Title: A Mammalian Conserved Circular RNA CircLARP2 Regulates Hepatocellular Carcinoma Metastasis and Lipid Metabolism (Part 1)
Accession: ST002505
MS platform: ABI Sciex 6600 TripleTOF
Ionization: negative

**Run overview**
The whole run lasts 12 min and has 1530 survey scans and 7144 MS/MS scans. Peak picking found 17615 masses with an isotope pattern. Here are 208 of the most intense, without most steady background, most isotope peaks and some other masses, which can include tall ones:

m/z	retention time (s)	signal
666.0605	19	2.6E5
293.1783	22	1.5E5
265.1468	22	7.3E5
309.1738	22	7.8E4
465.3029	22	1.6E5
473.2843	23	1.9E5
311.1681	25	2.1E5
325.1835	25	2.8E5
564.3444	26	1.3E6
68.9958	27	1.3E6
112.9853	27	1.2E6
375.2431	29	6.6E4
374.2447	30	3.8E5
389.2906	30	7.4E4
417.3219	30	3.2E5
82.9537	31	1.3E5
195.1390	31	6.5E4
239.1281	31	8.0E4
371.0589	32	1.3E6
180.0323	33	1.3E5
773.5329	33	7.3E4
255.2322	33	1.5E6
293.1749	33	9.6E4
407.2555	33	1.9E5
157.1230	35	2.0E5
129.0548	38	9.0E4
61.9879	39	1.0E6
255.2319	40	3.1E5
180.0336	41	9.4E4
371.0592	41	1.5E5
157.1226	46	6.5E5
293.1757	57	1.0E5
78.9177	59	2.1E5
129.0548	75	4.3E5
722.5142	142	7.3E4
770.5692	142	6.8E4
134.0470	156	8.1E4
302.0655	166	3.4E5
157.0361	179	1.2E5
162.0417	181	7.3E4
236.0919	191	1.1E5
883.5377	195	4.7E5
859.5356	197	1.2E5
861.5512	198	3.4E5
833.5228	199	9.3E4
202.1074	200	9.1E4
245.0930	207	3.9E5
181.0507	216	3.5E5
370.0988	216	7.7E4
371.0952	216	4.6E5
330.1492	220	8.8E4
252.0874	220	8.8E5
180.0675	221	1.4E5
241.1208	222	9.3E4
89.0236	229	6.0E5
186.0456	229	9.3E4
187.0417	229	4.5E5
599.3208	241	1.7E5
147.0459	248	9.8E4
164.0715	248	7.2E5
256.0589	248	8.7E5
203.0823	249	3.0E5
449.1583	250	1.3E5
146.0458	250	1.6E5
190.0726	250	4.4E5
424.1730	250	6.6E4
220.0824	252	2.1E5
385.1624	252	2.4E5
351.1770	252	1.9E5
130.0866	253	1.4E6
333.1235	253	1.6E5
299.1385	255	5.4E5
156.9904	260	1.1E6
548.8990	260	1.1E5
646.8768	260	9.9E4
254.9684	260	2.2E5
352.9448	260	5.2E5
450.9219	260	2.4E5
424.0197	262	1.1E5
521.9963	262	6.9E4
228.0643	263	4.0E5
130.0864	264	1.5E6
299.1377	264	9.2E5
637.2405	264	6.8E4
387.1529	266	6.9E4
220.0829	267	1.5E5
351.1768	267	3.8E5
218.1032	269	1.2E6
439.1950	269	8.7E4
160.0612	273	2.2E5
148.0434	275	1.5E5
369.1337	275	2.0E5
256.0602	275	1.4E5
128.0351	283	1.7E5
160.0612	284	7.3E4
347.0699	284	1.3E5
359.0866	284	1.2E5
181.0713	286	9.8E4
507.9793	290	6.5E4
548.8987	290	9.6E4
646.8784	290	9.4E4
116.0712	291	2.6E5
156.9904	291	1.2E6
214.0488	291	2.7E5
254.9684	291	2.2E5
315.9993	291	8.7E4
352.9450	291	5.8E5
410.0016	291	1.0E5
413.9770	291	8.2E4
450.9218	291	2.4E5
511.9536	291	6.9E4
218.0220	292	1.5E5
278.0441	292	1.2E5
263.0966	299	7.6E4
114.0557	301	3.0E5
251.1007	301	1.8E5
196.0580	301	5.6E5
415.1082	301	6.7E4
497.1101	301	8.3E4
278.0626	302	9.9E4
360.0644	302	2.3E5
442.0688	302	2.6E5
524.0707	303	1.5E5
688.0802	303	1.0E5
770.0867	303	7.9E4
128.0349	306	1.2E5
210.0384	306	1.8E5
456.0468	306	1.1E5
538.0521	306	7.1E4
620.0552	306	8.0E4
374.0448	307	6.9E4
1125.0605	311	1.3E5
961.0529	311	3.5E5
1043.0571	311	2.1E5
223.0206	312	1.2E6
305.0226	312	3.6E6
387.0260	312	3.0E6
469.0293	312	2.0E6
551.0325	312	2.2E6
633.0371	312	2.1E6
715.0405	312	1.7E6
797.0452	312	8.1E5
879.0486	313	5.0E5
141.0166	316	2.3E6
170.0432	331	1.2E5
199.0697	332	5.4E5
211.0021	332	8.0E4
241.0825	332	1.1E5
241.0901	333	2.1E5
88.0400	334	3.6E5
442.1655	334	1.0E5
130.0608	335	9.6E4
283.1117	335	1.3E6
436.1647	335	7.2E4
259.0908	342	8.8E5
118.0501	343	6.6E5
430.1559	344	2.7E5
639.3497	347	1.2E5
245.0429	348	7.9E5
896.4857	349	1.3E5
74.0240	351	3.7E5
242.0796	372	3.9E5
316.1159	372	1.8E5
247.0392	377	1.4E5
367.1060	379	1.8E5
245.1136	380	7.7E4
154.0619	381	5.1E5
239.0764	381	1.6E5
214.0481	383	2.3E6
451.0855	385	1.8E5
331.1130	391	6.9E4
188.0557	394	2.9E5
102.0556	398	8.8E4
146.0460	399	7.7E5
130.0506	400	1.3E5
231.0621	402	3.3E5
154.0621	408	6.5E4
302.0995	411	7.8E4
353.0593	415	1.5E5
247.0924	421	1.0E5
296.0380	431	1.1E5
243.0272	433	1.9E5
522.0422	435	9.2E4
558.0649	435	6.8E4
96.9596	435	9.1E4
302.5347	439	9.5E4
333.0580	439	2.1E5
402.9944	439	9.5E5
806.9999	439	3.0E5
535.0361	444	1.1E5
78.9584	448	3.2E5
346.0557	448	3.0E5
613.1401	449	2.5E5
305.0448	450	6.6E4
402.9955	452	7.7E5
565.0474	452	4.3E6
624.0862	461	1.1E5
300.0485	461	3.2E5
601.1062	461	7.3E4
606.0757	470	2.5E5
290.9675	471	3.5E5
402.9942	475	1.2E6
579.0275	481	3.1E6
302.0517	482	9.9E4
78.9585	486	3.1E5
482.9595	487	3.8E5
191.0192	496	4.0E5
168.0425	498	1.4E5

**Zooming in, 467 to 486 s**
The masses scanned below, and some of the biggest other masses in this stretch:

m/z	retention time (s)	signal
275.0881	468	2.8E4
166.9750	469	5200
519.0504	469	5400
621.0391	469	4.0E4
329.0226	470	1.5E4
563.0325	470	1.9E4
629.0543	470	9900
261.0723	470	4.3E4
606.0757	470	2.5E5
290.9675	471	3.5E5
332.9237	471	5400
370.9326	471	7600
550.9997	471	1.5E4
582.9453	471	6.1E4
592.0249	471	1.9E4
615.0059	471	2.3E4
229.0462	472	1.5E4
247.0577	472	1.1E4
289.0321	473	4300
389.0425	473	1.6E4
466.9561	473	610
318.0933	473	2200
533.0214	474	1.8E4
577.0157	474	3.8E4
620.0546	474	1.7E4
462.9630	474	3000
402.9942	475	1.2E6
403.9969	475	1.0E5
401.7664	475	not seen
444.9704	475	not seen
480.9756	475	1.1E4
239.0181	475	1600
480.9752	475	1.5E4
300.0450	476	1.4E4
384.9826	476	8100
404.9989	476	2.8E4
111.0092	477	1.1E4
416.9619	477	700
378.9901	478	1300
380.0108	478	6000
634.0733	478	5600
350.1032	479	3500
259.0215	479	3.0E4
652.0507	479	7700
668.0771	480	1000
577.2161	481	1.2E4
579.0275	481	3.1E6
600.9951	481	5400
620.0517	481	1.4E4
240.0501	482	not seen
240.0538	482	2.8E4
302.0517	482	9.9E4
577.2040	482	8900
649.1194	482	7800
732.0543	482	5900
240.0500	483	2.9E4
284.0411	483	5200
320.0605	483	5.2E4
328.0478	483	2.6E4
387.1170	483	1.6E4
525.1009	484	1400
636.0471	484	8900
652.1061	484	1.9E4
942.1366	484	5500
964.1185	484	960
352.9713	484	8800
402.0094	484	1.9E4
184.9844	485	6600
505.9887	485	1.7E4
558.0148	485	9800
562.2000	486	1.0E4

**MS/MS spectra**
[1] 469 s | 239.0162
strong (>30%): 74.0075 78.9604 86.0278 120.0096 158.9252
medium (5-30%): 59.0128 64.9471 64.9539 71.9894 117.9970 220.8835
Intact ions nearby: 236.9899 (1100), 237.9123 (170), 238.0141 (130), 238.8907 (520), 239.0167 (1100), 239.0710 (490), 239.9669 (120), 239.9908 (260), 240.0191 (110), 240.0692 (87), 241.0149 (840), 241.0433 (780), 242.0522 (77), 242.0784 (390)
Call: Likely Cystine, NC(CSSCC(N)C(=O)O)C(=O)O (C6H12N2O4S2, [M-H]-). The spectrum may be mixed.

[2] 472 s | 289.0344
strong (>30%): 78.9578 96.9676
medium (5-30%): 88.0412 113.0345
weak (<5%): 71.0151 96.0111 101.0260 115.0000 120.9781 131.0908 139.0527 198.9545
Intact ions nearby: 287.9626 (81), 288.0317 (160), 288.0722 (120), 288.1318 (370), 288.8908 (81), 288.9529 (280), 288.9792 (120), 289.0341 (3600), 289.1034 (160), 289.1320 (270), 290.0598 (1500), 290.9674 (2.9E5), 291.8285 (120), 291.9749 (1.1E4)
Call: The ion is C7H14O10P-. This scan alone may not settle the call. Much of the strong signal is not assigned to this ion.

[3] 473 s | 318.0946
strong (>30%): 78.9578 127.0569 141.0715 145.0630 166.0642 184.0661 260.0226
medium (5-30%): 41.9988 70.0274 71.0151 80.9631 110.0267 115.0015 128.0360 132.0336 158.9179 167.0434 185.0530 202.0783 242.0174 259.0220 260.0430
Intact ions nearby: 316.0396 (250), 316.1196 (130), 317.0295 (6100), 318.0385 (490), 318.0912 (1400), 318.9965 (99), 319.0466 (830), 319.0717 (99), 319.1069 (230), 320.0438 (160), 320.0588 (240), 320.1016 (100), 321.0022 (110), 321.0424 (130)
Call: Likely formula C11H17N3O8 ([M-H]-, ion C11H16N3O8-).

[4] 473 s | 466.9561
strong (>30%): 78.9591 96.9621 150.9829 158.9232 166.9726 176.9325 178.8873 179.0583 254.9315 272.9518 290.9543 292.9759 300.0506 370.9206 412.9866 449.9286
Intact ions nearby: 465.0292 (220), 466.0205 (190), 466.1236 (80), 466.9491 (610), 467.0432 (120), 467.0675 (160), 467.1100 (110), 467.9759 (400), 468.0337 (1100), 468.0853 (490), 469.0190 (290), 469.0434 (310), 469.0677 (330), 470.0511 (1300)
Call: Reads as inorganic or metal-containing ion. (p = 0.65)

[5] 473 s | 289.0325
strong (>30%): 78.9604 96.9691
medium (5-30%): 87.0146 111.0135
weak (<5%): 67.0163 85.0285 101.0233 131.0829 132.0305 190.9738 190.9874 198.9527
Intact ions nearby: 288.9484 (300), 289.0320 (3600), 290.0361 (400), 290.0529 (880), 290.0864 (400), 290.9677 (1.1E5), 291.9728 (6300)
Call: The ion is C7H14O10P-. This scan alone may not settle the call. (p = 0.98).
Peak assignments: 96.9691: H2O4P-; 85.0285: C4H5O2-

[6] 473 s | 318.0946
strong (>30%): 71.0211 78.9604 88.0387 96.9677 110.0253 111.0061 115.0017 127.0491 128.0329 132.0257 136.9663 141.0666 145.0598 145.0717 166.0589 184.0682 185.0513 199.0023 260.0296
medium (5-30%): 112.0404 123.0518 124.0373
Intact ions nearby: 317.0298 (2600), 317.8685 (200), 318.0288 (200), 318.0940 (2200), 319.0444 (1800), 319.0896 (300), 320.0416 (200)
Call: Tentative composition C11H16N3O8-.

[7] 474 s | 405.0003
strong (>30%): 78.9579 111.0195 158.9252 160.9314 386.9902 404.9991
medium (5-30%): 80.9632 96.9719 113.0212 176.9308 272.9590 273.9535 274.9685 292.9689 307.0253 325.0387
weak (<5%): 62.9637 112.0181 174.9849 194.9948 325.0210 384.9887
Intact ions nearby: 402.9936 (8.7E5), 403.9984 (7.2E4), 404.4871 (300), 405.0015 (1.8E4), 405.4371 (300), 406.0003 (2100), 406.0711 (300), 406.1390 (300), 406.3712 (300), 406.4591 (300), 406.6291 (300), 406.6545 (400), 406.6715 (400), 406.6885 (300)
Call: Tentative composition C9H13N2O12P2-. The selected precursor is its M+2 isotope peak.

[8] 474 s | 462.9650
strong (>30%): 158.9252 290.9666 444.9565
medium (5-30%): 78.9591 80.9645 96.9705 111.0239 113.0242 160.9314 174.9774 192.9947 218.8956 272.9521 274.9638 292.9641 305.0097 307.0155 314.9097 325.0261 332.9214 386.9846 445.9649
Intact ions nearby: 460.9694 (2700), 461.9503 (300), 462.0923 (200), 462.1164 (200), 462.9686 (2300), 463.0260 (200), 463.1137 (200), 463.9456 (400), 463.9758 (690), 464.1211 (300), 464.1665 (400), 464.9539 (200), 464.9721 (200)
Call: Reads as inorganic or metal-containing ion. (p = 0.65)

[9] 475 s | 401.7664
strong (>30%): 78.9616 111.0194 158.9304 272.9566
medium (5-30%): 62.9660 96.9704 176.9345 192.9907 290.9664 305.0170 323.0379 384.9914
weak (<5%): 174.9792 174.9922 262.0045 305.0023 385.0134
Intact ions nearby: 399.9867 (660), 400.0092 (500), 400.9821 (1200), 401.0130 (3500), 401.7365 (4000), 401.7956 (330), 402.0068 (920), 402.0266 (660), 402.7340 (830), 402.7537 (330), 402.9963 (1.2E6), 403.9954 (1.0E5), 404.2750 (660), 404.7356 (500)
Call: Reads as inorganic or metal-containing ion. (p = 0.80)

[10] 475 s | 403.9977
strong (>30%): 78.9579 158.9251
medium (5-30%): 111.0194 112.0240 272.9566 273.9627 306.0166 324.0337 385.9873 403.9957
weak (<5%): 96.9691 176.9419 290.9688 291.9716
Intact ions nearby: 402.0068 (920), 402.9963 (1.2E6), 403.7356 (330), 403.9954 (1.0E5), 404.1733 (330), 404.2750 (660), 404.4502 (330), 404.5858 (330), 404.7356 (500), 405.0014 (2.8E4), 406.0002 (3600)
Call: Reads as inorganic or metal-containing ion. (p = 0.80)

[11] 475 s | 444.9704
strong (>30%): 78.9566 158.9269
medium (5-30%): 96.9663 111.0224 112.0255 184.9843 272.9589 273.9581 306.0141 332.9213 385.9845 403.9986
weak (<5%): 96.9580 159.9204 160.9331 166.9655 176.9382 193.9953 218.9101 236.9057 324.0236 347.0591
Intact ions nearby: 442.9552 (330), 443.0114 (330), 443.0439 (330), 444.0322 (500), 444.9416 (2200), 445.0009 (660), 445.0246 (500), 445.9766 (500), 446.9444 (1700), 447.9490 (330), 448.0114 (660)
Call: Reads as inorganic or metal-containing ion. (p = 0.65)

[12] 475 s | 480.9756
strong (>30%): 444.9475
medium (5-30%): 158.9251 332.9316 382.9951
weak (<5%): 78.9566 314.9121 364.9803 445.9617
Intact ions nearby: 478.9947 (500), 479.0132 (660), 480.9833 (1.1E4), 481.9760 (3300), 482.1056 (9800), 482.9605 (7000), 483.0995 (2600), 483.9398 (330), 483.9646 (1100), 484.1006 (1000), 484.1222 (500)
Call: Reads as inorganic or metal-containing ion. (p = 0.80)

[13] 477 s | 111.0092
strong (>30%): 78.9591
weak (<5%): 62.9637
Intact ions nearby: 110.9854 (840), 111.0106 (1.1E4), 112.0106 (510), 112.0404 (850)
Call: Likely formula C5H4O3 ([M-H]-, ion C5H3O3-). Much of the strong signal is not assigned to this ion.

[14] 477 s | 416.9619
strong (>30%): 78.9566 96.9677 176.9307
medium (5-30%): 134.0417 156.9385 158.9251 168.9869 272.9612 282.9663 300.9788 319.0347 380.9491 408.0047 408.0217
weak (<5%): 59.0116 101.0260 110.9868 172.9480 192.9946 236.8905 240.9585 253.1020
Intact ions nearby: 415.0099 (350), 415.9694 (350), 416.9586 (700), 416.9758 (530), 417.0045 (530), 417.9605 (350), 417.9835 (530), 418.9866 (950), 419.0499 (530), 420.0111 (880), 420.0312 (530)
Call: Reads as inorganic or metal-containing ion. (p = 0.65) The spectrum may be mixed.

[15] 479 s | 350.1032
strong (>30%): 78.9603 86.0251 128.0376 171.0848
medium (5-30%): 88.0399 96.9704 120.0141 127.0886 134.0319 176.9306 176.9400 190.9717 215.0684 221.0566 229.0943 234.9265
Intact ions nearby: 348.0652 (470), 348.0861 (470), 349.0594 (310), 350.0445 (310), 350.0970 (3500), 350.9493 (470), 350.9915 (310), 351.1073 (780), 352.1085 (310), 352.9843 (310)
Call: Likely formula C12H21N3O7S ([M-H]-, ion C12H20N3O7S-). (p = 0.91). Class: Carboxylic acids and derivatives.
Peak assignments: 229.0943: C10H15NO5-•; 221.0566: C10H9N2O4-; 215.0684: C8H11N2O5-; 171.0848: C9H15OS-; 127.0886: C6H11N2O-; 88.0399: C3H6NO2-; 86.0251: C3H4NO2-

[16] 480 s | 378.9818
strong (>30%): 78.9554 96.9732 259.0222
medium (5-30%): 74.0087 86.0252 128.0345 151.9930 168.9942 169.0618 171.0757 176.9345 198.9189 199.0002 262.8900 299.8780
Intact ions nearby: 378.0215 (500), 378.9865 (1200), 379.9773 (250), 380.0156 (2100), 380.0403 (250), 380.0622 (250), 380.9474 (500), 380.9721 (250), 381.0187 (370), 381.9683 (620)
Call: Reads as inorganic or metal-containing ion. (p = 0.80)

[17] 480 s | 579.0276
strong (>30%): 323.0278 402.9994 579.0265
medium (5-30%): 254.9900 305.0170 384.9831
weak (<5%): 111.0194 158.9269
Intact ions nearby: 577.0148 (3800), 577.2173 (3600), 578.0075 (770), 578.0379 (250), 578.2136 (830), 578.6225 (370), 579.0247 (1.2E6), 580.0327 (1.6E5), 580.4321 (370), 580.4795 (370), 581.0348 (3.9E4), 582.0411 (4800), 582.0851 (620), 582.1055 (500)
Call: Level 2: Uridine 5'-diphosphoglucuronic acid | C15H22N2O18P2 | [M-H]- | O=C(O)C1OC(OP(=O)(O)OP(=O)(O)OCC2OC(n3ccc(=O)[nH]c3=O)C(O)C2O)C(O)C(O)C1O Stereochemistry is not determined. Compound class: Nucleosides, nucleotides, and analogues / Pyrimidine nucleotides.
Peak assignments: 579.0265: C15H21N2O18P2- precursor; 111.0194: C4H3N2O2-

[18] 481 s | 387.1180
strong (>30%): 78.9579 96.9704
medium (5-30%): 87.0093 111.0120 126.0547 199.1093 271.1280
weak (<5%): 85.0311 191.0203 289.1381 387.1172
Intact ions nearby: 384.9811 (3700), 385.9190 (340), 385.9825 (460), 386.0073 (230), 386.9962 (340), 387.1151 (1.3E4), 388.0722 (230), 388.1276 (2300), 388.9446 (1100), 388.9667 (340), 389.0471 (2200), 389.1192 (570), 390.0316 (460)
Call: Likely formula C12H25N2O10P ([M-H]-, ion C12H24N2O10P-). (p = 0.94).
Peak assignments: 387.1172: C12H24N2O10P- precursor; 289.1381: C12H21N2O6- loss of H3PO4; 126.0547: C6H8NO2-; 96.9704: H2O4P-; 87.0093: C3H3O3-; 78.9579: O3P-

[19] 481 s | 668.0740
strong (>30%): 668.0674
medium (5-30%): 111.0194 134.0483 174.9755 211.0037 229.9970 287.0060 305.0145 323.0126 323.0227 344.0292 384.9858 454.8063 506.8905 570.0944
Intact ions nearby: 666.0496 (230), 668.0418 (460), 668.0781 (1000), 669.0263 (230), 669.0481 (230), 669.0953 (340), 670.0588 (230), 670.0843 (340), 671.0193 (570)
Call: Losses from the precursor: H3PO4 to 570.0944. Small ions: 111.0194 C4H3N2O2-. No formula scored well. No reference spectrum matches.

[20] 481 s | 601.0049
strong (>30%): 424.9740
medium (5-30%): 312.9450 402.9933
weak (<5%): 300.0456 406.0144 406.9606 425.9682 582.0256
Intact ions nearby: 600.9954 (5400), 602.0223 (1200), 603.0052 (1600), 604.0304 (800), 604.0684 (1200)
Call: Reads as inorganic or metal-containing ion. (p = 0.80)

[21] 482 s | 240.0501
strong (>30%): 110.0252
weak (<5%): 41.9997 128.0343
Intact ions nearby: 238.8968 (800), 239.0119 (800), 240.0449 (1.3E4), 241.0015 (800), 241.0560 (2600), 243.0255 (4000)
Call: Small ions: 110.0252 C5H4NO2-. Formula candidates: C10H10NO6-, score 0.62. The first would be C10H11NO6 as [M-H]-. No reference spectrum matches.

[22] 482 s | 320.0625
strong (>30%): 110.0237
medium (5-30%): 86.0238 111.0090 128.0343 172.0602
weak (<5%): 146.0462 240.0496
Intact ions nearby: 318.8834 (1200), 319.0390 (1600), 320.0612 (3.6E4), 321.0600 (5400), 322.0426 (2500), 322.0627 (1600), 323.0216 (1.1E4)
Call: Likely formula C11H15NO10 ([M-H]-, ion C11H14NO10-). (p = 1.00). Class: Carboxylic acids and derivatives.
Structure candidates for C11H15NO10 [M-H]-, most likely first: 0.47 O=C(O)CCC(NC(=O)CC(O)(CC(=O)O)C(=O)O)C(=O)O; 0.30 O=C(O)CCC(NC(=O)C(O)(CC(=O)O)CC(=O)O)C(=O)O; 0.23 other
Peak assignments: 172.0602: C7H10NO4-; 128.0343: C5H6NO3-; 111.0090: C5H3O3-; 110.0237: C5H4NO2-; 86.0238: C3H4NO2-

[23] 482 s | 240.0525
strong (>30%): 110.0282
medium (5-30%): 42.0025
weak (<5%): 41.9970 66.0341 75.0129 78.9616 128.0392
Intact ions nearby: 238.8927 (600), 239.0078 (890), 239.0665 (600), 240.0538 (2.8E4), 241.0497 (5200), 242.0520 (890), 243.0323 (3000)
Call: Tentative composition C10H10NO6-. This scan alone may not settle the call. Much of the strong signal is not assigned to this ion.

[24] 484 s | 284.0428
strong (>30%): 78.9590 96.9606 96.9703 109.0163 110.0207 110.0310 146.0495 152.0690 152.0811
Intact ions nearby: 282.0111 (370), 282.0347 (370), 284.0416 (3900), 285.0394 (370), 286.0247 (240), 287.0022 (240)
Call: Tentative composition C11H10NO8-. This ion alone may not settle the call. Much of the strong signal is not assigned to this ion.

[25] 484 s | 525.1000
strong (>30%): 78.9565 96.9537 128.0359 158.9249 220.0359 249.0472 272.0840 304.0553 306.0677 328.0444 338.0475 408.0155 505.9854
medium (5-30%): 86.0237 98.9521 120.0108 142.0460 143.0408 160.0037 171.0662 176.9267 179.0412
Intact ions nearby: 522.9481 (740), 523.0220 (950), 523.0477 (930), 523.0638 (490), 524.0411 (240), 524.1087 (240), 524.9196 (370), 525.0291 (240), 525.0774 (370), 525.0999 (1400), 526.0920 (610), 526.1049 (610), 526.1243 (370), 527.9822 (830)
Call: Small ions: 128.0359 C5H6NO3-, 86.0237 C3H4NO2-. No formula scored well. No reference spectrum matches.

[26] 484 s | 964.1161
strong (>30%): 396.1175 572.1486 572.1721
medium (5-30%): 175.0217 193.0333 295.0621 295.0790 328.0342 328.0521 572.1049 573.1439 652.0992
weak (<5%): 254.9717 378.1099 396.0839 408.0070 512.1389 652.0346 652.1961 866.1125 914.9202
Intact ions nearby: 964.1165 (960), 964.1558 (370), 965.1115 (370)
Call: Tentative composition C27H42N7NaO22P3S-. This ion alone may not settle the call. (p = 0.60)

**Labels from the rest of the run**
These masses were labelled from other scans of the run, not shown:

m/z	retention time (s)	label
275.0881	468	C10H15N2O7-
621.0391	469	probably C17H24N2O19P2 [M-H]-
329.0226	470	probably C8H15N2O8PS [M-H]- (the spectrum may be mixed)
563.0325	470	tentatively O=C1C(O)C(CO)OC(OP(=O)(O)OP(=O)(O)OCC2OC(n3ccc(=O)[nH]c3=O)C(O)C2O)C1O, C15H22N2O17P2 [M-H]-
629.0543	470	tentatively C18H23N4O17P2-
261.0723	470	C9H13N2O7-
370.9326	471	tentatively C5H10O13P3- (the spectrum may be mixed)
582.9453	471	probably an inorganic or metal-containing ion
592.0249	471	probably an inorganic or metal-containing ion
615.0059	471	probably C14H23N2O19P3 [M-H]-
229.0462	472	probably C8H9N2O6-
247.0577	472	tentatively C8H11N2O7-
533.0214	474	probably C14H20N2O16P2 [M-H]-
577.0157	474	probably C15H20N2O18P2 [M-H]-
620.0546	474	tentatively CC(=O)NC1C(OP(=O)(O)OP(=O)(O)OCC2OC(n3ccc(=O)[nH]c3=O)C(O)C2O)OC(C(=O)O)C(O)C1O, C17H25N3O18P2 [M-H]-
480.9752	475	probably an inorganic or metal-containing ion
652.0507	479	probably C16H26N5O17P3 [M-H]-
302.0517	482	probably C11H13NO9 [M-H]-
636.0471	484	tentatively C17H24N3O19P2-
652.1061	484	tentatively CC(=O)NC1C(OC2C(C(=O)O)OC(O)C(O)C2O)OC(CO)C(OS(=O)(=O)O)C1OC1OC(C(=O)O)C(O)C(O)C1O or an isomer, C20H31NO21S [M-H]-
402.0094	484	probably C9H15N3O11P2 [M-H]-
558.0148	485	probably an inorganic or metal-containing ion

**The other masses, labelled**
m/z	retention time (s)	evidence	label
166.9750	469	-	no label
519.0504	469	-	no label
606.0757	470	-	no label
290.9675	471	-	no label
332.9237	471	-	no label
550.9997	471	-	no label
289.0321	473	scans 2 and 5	probably C7H14O10P- (the spectrum may be mixed)
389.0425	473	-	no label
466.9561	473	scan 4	probably an inorganic or metal-containing ion
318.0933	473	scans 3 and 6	probably C11H17N3O8 [M-H]-
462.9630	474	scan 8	probably an inorganic or metal-containing ion
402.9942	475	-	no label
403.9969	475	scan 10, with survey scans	probably an isotope peak of 402.9942
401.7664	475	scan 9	probably an inorganic or metal-containing ion (not in the survey scan, so doubtful)
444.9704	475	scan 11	probably an inorganic or metal-containing ion (not in the survey scan, so doubtful)
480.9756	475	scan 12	probably an inorganic or metal-containing ion
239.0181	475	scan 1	likely Cystine, C6H12N2O4S2 [M-H]- (the spectrum may be mixed)
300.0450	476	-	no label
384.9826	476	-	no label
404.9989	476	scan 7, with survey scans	probably an isotope peak of 402.9942
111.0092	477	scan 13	probably C5H4O3 [M-H]- (the spectrum may be mixed)
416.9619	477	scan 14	probably an inorganic or metal-containing ion
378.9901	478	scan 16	probably an inorganic or metal-containing ion
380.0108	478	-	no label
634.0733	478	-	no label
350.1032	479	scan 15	probably C12H21N3O7S [M-H]-
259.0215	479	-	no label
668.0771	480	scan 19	no label
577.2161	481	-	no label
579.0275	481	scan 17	putatively Uridine 5'-diphosphoglucuronic acid or an isomer, C15H22N2O18P2 [M-H]-
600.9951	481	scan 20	probably an inorganic or metal-containing ion
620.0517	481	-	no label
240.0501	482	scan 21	no label
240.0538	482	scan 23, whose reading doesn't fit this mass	no label
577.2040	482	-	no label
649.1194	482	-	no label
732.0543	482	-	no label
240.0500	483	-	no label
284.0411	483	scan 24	tentatively C11H10NO8- (the spectrum may be mixed)
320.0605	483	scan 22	probably C11H15NO10 [M-H]-
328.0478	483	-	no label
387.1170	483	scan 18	probably C12H25N2O10P [M-H]-
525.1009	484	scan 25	no label
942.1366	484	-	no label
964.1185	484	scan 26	tentatively C27H42N7NaO22P3S-
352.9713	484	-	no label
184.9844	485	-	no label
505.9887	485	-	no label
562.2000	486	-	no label